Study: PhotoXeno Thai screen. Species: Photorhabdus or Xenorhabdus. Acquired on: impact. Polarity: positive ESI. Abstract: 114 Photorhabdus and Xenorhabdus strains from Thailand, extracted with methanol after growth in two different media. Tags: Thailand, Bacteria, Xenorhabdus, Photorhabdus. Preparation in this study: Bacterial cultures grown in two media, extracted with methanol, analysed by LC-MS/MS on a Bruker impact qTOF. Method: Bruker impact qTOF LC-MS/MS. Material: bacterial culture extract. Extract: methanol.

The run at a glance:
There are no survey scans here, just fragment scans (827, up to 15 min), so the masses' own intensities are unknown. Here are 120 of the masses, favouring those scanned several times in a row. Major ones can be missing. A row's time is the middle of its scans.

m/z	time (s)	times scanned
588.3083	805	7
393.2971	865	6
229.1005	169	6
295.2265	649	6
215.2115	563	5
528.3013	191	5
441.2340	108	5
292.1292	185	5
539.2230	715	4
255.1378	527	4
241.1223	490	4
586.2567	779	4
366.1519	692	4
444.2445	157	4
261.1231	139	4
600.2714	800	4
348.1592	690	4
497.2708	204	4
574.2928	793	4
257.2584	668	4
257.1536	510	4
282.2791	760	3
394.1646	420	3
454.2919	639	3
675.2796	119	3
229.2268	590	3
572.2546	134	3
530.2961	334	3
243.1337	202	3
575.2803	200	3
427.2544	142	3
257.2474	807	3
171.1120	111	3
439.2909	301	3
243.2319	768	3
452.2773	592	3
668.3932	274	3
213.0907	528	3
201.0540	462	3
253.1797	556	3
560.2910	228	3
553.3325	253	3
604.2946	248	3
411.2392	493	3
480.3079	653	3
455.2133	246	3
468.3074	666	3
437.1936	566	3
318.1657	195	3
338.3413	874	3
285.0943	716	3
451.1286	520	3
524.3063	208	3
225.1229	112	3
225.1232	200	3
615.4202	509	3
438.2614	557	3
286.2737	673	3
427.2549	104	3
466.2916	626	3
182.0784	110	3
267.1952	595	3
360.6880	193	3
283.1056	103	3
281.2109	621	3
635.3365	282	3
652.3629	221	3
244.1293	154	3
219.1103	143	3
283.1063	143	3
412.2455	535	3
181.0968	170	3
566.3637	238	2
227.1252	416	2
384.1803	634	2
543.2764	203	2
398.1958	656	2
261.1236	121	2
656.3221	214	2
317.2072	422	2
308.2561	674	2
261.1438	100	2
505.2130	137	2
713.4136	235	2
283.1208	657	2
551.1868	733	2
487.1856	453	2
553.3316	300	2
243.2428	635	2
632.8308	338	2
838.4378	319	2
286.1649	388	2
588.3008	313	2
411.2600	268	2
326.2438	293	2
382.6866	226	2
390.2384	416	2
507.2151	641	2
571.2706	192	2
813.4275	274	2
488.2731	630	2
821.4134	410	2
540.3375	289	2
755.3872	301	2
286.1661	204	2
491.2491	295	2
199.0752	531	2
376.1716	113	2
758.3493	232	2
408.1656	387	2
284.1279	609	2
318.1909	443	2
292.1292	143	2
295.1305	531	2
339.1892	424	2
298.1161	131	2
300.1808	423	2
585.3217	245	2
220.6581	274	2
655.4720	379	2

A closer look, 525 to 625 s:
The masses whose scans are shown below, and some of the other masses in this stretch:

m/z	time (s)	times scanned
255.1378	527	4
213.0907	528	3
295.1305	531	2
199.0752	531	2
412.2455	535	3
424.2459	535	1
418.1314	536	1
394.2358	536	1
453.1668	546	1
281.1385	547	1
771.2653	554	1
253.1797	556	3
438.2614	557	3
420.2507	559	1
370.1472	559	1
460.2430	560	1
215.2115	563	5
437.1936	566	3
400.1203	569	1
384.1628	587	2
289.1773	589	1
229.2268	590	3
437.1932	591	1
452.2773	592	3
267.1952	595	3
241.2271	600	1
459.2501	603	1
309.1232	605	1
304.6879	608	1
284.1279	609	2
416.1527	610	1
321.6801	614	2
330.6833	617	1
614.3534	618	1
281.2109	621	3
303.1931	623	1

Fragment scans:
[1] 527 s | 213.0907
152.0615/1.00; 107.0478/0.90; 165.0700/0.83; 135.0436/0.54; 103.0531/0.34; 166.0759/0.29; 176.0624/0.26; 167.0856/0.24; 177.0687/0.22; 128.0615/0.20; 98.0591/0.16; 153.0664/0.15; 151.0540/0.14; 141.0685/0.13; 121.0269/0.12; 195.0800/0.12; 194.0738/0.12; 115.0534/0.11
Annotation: Composition C14H13O2+; not identified further.
Assigned peaks: 195.0800: C14H11O+ (loss of H2O); 177.0687: C14H9+ (loss of 2 H2O); 167.0856: C13H11+ (loss of CH2O2); 165.0700: C13H9+ (loss of CH4O2); 151.0540: C12H7+ (loss of C2H6O2); 141.0685: C11H9+ (loss of C3H4O2); 135.0436: C8H7O2+ (loss of C6H6); 121.0269: C7H5O2+ (loss of C7H8); 115.0534: C9H7+ (loss of C5H6O2); 107.0478: C7H7O+; 103.0531: C8H7+

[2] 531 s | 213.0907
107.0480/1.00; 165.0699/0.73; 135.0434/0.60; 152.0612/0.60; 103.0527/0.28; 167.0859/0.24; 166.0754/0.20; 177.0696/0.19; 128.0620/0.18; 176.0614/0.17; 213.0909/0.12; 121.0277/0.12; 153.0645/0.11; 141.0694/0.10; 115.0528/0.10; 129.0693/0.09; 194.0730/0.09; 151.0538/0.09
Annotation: Composition C14H13O2+; not identified further.
Assigned peaks: 213.0909: C14H13O2+ precursor; 177.0696: C14H9+ (loss of 2 H2O); 167.0859: C13H11+ (loss of CH2O2); 165.0699: C13H9+ (loss of CH4O2); 151.0538: C12H7+ (loss of C2H6O2); 141.0694: C11H9+ (loss of C3H4O2); 135.0434: C8H7O2+ (loss of C6H6); 129.0693: C10H9+ (loss of C4H4O2); 121.0277: C7H5O2+ (loss of C7H8); 115.0528: C9H7+ (loss of C5H6O2); 107.0480: C7H7O+; 103.0527: C8H7+

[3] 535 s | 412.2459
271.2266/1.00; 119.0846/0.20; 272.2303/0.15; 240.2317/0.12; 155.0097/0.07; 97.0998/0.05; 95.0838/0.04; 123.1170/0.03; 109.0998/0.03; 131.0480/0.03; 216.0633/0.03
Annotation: Tentative: LPE 13:0 (C18H38NO7P, [M+H]+).
Assigned peaks: 271.2266: C16H31O3+; 240.2317: C15H30NO+; 155.0097: C3H8O5P+; 109.0998: C8H13+; 95.0838: C7H11+

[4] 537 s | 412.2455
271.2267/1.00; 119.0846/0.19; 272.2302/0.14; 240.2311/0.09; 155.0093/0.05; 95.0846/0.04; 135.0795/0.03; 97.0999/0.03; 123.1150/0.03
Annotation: Level 3: LPE 13:0 | C18H38NO7P | [M+H]+. The spectrum gives chain length, not branching or attachment site.
Assigned peaks: 271.2267: C16H31O3+; 240.2311: C15H30NO+; 155.0093: C3H8O5P+; 119.0846: C9H11+

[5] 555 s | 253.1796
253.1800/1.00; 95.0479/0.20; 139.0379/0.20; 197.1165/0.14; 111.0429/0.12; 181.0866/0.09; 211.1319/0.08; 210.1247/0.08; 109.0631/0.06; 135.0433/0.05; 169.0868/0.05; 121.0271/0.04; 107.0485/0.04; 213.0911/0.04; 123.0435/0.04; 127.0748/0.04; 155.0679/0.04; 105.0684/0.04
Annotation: Likely formula C15H24O3 ([M+H]+, ion C15H25O3+). Class: Pyrans.
Assigned peaks: 253.1800: C15H25O3+ precursor; 211.1319: C12H19O3+ (loss of C3H6); 197.1165: C11H17O3+ (loss of C4H8); 181.0866: C10H13O3+ (loss of C5H12); 169.0868: C9H13O3+ (loss of C6H12); 155.0679: C8H11O3+ (loss of C7H14); 139.0379: C7H7O3+; 135.0433: C8H7O2+; 127.0748: C7H11O2+; 123.0435: C7H7O2+; 121.0271: C7H5O2+; 111.0429: C6H7O2+; 109.0631: C7H9O+; 107.0485: C7H7O+; 105.0684: C8H9+; 95.0479: C6H7O+

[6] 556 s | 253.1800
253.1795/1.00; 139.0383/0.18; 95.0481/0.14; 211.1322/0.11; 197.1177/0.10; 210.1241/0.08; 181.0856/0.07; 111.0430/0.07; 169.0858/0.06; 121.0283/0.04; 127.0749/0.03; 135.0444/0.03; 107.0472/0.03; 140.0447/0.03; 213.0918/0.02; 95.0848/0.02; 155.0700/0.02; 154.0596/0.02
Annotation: Likely formula C15H24O3 ([M+H]+, ion C15H25O3+).
Assigned peaks: 253.1795: C15H25O3+ precursor; 211.1322: C12H19O3+ (loss of C3H6); 197.1177: C11H17O3+ (loss of C4H8); 181.0856: C10H13O3+ (loss of C5H12); 169.0858: C9H13O3+ (loss of C6H12); 155.0700: C8H11O3+ (loss of C7H14); 139.0383: C7H7O3+; 135.0444: C8H7O2+; 127.0749: C7H11O2+; 121.0283: C7H5O2+; 111.0430: C6H7O2+; 107.0472: C7H7O+; 95.0848: C7H11+; 95.0481: C6H7O+

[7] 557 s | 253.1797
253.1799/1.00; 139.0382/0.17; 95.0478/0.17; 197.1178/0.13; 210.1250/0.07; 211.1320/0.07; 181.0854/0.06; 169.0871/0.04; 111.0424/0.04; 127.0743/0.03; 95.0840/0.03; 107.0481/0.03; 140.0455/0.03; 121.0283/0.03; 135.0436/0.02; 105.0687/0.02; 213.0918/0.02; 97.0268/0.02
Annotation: Likely formula C15H24O3 ([M+H]+, ion C15H25O3+).
Assigned peaks: 253.1799: C15H25O3+ precursor; 211.1320: C12H19O3+ (loss of C3H6); 197.1178: C11H17O3+ (loss of C4H8); 181.0854: C10H13O3+ (loss of C5H12); 139.0382: C7H7O3+; 135.0436: C8H7O2+; 127.0743: C7H11O2+; 121.0283: C7H5O2+; 111.0424: C6H7O2+; 107.0481: C7H7O+; 105.0687: C8H9+; 97.0268: C5H5O2+; 95.0840: C7H11+; 95.0478: C6H7O+

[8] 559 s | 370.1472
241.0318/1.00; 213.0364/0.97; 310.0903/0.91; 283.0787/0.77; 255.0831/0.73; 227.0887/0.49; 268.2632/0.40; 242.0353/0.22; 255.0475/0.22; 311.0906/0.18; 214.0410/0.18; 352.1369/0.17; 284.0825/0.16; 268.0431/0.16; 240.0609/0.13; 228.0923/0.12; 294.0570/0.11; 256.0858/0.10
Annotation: Losses from the precursor: H2O to 352.1369. Candidate ion formulas, none certain: C21H24NO3S+ 0.12. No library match.

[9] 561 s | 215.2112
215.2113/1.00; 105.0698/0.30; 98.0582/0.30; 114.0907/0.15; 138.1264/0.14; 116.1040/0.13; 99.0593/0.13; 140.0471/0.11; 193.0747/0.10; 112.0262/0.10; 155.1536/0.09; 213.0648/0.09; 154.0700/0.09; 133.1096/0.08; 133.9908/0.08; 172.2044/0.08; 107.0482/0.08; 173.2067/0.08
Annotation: Losses from the precursor: HNCO to 172.2044. Fragments with one fitting formula: 172.2044 C11H26N+, 155.1536 C9H19N2+. No formula scored well. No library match.

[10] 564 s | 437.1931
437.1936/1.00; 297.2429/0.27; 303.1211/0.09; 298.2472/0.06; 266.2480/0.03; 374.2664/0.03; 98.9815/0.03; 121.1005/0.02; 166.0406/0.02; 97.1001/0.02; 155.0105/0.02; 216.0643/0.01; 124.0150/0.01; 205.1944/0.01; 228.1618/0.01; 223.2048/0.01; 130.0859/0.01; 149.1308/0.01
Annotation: Best ion formula, uncertain: C24H30NaO6+. A better scan would help confirm this.

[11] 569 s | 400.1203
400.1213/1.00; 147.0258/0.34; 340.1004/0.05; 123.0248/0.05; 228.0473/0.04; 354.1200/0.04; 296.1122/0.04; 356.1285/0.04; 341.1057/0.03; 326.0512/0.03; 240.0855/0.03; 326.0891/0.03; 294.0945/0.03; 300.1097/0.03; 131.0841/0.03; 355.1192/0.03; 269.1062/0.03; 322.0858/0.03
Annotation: Losses from the precursor: CO2 to 356.1285, C2H4O2 to 340.1004. No formula scored well. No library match.

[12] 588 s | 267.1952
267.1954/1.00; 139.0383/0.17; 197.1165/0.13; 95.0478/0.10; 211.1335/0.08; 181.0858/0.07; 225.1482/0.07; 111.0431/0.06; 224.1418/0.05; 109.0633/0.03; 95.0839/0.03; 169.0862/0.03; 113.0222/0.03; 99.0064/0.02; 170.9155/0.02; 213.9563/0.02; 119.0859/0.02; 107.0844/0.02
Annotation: Likely formula C16H26O3 ([M+H]+, ion C16H27O3+). Class: Pyrans.
Assigned peaks: 267.1954: C16H27O3+ precursor; 225.1482: C13H21O3+ (loss of C3H6); 211.1335: C12H19O3+ (loss of C4H8); 197.1165: C11H17O3+ (loss of C5H10); 181.0858: C10H13O3+ (loss of C6H14); 169.0862: C9H13O3+ (loss of C7H14); 139.0383: C7H7O3+; 119.0859: C9H11+; 113.0222: C5H5O3+; 111.0431: C6H7O2+; 109.0633: C7H9O+; 107.0844: C8H11+; 99.0064: C4H3O3+; 95.0839: C7H11+; 95.0478: C6H7O+

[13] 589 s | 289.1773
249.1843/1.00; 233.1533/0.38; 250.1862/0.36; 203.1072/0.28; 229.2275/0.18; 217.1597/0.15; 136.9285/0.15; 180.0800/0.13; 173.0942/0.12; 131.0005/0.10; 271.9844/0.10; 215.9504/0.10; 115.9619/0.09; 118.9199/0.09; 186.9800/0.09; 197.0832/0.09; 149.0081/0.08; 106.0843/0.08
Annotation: Likely formula C16H26O3 ([M+Na]+, ion C16H26NaO3+). Class: Pyrans. This ion alone may not settle the call.
Assigned peaks: 249.1843: C16H25O2+ (loss of HNaO); 233.1533: C15H21O2+; 217.1597: C15H21O+; 173.0942: C10H14NaO+

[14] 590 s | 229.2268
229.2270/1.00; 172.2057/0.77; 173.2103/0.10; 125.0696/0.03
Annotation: Fragments with one fitting formula: 172.2057 C11H26N+. Candidate ion formulas, none certain: C13H29N2O+ 0.17. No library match.

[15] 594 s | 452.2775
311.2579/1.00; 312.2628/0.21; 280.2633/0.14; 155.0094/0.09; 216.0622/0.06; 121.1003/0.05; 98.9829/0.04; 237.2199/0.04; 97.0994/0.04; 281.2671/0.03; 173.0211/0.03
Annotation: [M+H]+ of LPE 16:1, C21H42NO7P.
Assigned peaks: 311.2579: C19H35O3+; 280.2633: C18H34NO+; 155.0094: C3H8O5P+; 121.1003: C9H13+

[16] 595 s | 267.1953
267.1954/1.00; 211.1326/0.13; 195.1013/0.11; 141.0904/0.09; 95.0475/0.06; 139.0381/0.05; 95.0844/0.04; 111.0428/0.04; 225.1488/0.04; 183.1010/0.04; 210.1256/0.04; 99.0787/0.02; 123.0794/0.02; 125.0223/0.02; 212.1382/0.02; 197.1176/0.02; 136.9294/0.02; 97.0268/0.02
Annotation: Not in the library, but it fragments like Photopyrone C (CCCCCCCCc1c(O)cc(CC(C)C)oc1=O) offset by -14.0157 = -CH2. Likely C16H26O3, observed as [M+H]+. Reads as one CH2 fewer (demethylated form or lower homolog). The scaffold is a hypothesis.
Assigned peaks: 267.1954: C16H27O3+ precursor; 225.1488: C13H21O3+ (loss of C3H6); 211.1326: C12H19O3+ (loss of C4H8); 197.1176: C11H17O3+ (loss of C5H10); 195.1013: C11H15O3+ (loss of C5H12); 183.1010: C10H15O3+ (loss of C6H12); 141.0904: C8H13O2+; 139.0381: C7H7O3+; 125.0223: C6H5O3+; 123.0794: C8H11O+; 111.0428: C6H7O2+; 99.0787: C6H11O+; 97.0268: C5H5O2+; 95.0844: C7H11+; 95.0475: C6H7O+

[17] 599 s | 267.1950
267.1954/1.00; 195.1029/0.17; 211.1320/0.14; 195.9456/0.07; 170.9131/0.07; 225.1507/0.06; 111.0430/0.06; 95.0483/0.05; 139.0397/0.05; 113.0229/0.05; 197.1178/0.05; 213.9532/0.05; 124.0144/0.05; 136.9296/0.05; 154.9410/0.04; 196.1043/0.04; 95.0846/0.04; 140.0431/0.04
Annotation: Best ion formula, uncertain: C16H27O3+.

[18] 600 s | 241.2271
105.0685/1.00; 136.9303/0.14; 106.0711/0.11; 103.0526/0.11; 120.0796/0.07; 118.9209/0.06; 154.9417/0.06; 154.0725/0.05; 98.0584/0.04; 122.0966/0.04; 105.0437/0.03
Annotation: Candidate ion formulas, none certain: C14H29N2O+ 0.39. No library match.

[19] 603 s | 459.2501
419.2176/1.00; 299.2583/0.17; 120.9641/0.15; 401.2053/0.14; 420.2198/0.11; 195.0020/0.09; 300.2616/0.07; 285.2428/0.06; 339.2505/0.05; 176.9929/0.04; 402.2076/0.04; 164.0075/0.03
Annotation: Candidate ion formulas, none certain: C21H41NaO7P+ 0.13. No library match.

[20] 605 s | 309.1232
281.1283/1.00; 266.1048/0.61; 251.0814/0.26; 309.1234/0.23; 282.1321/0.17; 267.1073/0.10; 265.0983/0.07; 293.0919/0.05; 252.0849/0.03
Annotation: Losses from the precursor: CO to 281.1283. Candidate ion formulas, none certain: C18H17N2O3+ 0.60; C15H21N2O3S+ 0.31. If right, neutral C18H16N2O3, [M+H]+. Under C18H17N2O3+: fragment formulas: 293.0919 C17H13N2O3+, 281.1283 C17H17N2O2+, 265.0983 C16H13N2O2+, 251.0814 C15H11N2O2+. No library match.

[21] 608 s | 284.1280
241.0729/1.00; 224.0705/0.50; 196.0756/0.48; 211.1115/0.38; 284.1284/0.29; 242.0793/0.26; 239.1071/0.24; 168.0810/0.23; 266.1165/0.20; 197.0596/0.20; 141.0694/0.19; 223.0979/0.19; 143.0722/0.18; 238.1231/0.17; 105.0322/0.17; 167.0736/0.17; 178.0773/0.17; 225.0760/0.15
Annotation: C17H18NO3+ fits the precursor's mass; [M+H]+ of C17H17NO3. Structure not assigned.
Assigned peaks: 284.1284: C17H18NO3+ precursor; 266.1165: C17H16NO2+ (loss of H2O); 242.0793: C14H12NO3+ (loss of C3H6); 239.1071: C16H15O2+ (loss of CH3NO); 238.1231: C16H16NO+ (loss of CH2O2); 224.0705: C14H10NO2+ (loss of C3H8O); 211.1115: C15H15O+ (loss of C2H3NO2); 197.0596: C13H9O2+ (loss of C4H9NO); 196.0756: C13H10NO+ (loss of C4H8O2); 168.0810: C12H10N+; 141.0694: C11H9+; 105.0322: C7H5O+

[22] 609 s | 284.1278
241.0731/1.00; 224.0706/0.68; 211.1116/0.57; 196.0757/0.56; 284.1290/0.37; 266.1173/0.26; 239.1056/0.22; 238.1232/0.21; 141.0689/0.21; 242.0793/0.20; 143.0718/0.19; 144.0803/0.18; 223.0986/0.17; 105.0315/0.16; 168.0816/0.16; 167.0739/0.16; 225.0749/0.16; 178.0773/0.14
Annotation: C17H18NO3+ fits the precursor's mass; [M+H]+ of C17H17NO3. Structure not assigned.
Assigned peaks: 284.1290: C17H18NO3+ precursor; 266.1173: C17H16NO2+ (loss of H2O); 239.1056: C16H15O2+ (loss of CH3NO); 238.1232: C16H16NO+ (loss of CH2O2); 224.0706: C14H10NO2+ (loss of C3H8O); 211.1116: C15H15O+ (loss of C2H3NO2); 196.0757: C13H10NO+ (loss of C4H8O2); 168.0816: C12H10N+; 144.0803: C10H10N+; 141.0689: C11H9+; 105.0315: C7H5O+

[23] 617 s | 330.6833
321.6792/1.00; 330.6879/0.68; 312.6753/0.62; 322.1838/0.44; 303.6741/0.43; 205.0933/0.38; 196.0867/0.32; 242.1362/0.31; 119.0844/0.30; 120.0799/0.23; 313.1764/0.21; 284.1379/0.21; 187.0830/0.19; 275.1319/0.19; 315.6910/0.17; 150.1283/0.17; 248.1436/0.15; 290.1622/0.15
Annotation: Losses from the precursor: H2O to 312.6753, HCN to 303.6741. No formula scored well. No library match.

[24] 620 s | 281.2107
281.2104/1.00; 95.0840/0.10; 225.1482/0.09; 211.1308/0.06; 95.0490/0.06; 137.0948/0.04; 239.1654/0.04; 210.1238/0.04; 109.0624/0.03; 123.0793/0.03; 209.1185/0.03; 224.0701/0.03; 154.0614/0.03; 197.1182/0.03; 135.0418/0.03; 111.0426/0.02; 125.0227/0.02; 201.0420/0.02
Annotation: Best ion formula, uncertain: C17H29O3+.
Possible structures for C17H28O3 [M+H]+ (probability): 3,6-dihexyl-4-hydroxypyran-2-one, CCCCCCc1cc(O)c(CCCCCC)c(=O)o1: 0.14; Photopyrone C, CCCCCCCCc1c(O)cc(CC(C)C)oc1=O: 0.04; something else: 0.82
Assigned peaks: 281.2104: C17H29O3+ precursor; 239.1654: C14H23O3+ (loss of C3H6); 225.1482: C13H21O3+ (loss of C4H8); 211.1308: C12H19O3+ (loss of C5H10); 197.1182: C11H17O3+ (loss of C6H12); 137.0948: C9H13O+; 135.0418: C8H7O2+; 125.0227: C6H5O3+; 123.0793: C8H11O+; 111.0426: C6H7O2+; 109.0624: C7H9O+; 95.0840: C7H11+; 95.0490: C6H7O+

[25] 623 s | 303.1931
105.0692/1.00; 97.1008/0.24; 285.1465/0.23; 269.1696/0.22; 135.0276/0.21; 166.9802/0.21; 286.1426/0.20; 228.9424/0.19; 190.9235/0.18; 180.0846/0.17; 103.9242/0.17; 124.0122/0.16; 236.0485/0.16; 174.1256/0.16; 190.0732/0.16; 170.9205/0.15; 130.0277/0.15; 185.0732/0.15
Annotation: Best ion formula, uncertain: C17H28NaO3+. This ion alone may not settle the call. Much of the strong signal is not assigned to this ion.

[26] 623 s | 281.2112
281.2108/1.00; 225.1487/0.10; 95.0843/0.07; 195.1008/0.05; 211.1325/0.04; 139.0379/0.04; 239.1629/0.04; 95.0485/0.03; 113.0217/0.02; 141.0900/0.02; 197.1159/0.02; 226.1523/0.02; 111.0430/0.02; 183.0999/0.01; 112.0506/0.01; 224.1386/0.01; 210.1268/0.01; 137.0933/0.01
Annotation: Likely formula C17H28O3 ([M+H]+, ion C17H29O3+).
Possible structures for C17H28O3 [M+H]+ (probability): Photopyrone C, CCCCCCCCc1c(O)cc(CC(C)C)oc1=O: 0.14; CCCCCCCc1c(O)cc(CCCCC)oc1=O (in silico): 0.06; something else: 0.80
Assigned peaks: 281.2108: C17H29O3+ precursor; 239.1629: C14H23O3+ (loss of C3H6); 225.1487: C13H21O3+ (loss of C4H8); 211.1325: C12H19O3+ (loss of C5H10); 197.1159: C11H17O3+ (loss of C6H12); 195.1008: C11H15O3+ (loss of C6H14); 183.0999: C10H15O3+ (loss of C7H14); 141.0900: C8H13O2+; 139.0379: C7H7O3+; 113.0217: C5H5O3+; 111.0430: C6H7O2+; 95.0843: C7H11+; 95.0485: C6H7O+

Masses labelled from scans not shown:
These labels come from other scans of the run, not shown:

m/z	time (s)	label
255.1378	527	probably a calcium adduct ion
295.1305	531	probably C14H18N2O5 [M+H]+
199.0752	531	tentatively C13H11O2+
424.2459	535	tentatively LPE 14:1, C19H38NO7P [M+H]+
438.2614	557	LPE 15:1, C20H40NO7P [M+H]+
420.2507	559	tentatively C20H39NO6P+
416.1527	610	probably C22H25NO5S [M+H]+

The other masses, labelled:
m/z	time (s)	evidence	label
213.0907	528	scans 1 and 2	C14H13O2+
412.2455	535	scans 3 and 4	LPE 13:0, C18H38NO7P [M+H]+
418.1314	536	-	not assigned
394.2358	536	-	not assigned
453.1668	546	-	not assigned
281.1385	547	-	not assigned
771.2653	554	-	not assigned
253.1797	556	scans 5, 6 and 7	probably C15H24O3 [M+H]+
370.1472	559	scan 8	not assigned
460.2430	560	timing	probably [M+Na]+ of the molecule that gives 438.2614 (LPE 15:1)
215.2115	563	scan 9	not assigned
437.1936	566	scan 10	tentatively C24H30NaO6+
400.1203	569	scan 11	not assigned
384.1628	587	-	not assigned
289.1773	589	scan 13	probably C16H26O3 [M+Na]+
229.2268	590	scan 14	not assigned
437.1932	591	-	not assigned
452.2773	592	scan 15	LPE 16:1, C21H42NO7P [M+H]+
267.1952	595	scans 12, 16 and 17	probably C16H26O3 [M+H]+
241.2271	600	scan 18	not assigned
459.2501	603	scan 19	not assigned
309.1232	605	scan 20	not assigned
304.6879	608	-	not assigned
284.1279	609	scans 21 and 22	probably C17H17NO3 [M+H]+
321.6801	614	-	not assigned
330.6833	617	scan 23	not assigned
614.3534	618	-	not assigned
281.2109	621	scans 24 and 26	probably C17H28O3 [M+H]+
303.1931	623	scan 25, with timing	probably [M+Na]+ of the molecule that gives 281.2109 (C17H28O3)

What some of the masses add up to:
- At 557 s, 2 masses probably come from one molecule, LPE 15:1 (C20H40NO7P): 438.2614 [M+H]+ and 460.2430 [M+Na]+.
- At 621 s, 2 masses probably come from one molecule, C17H28O3: 281.2109 [M+H]+ and 303.1931 [M+Na]+.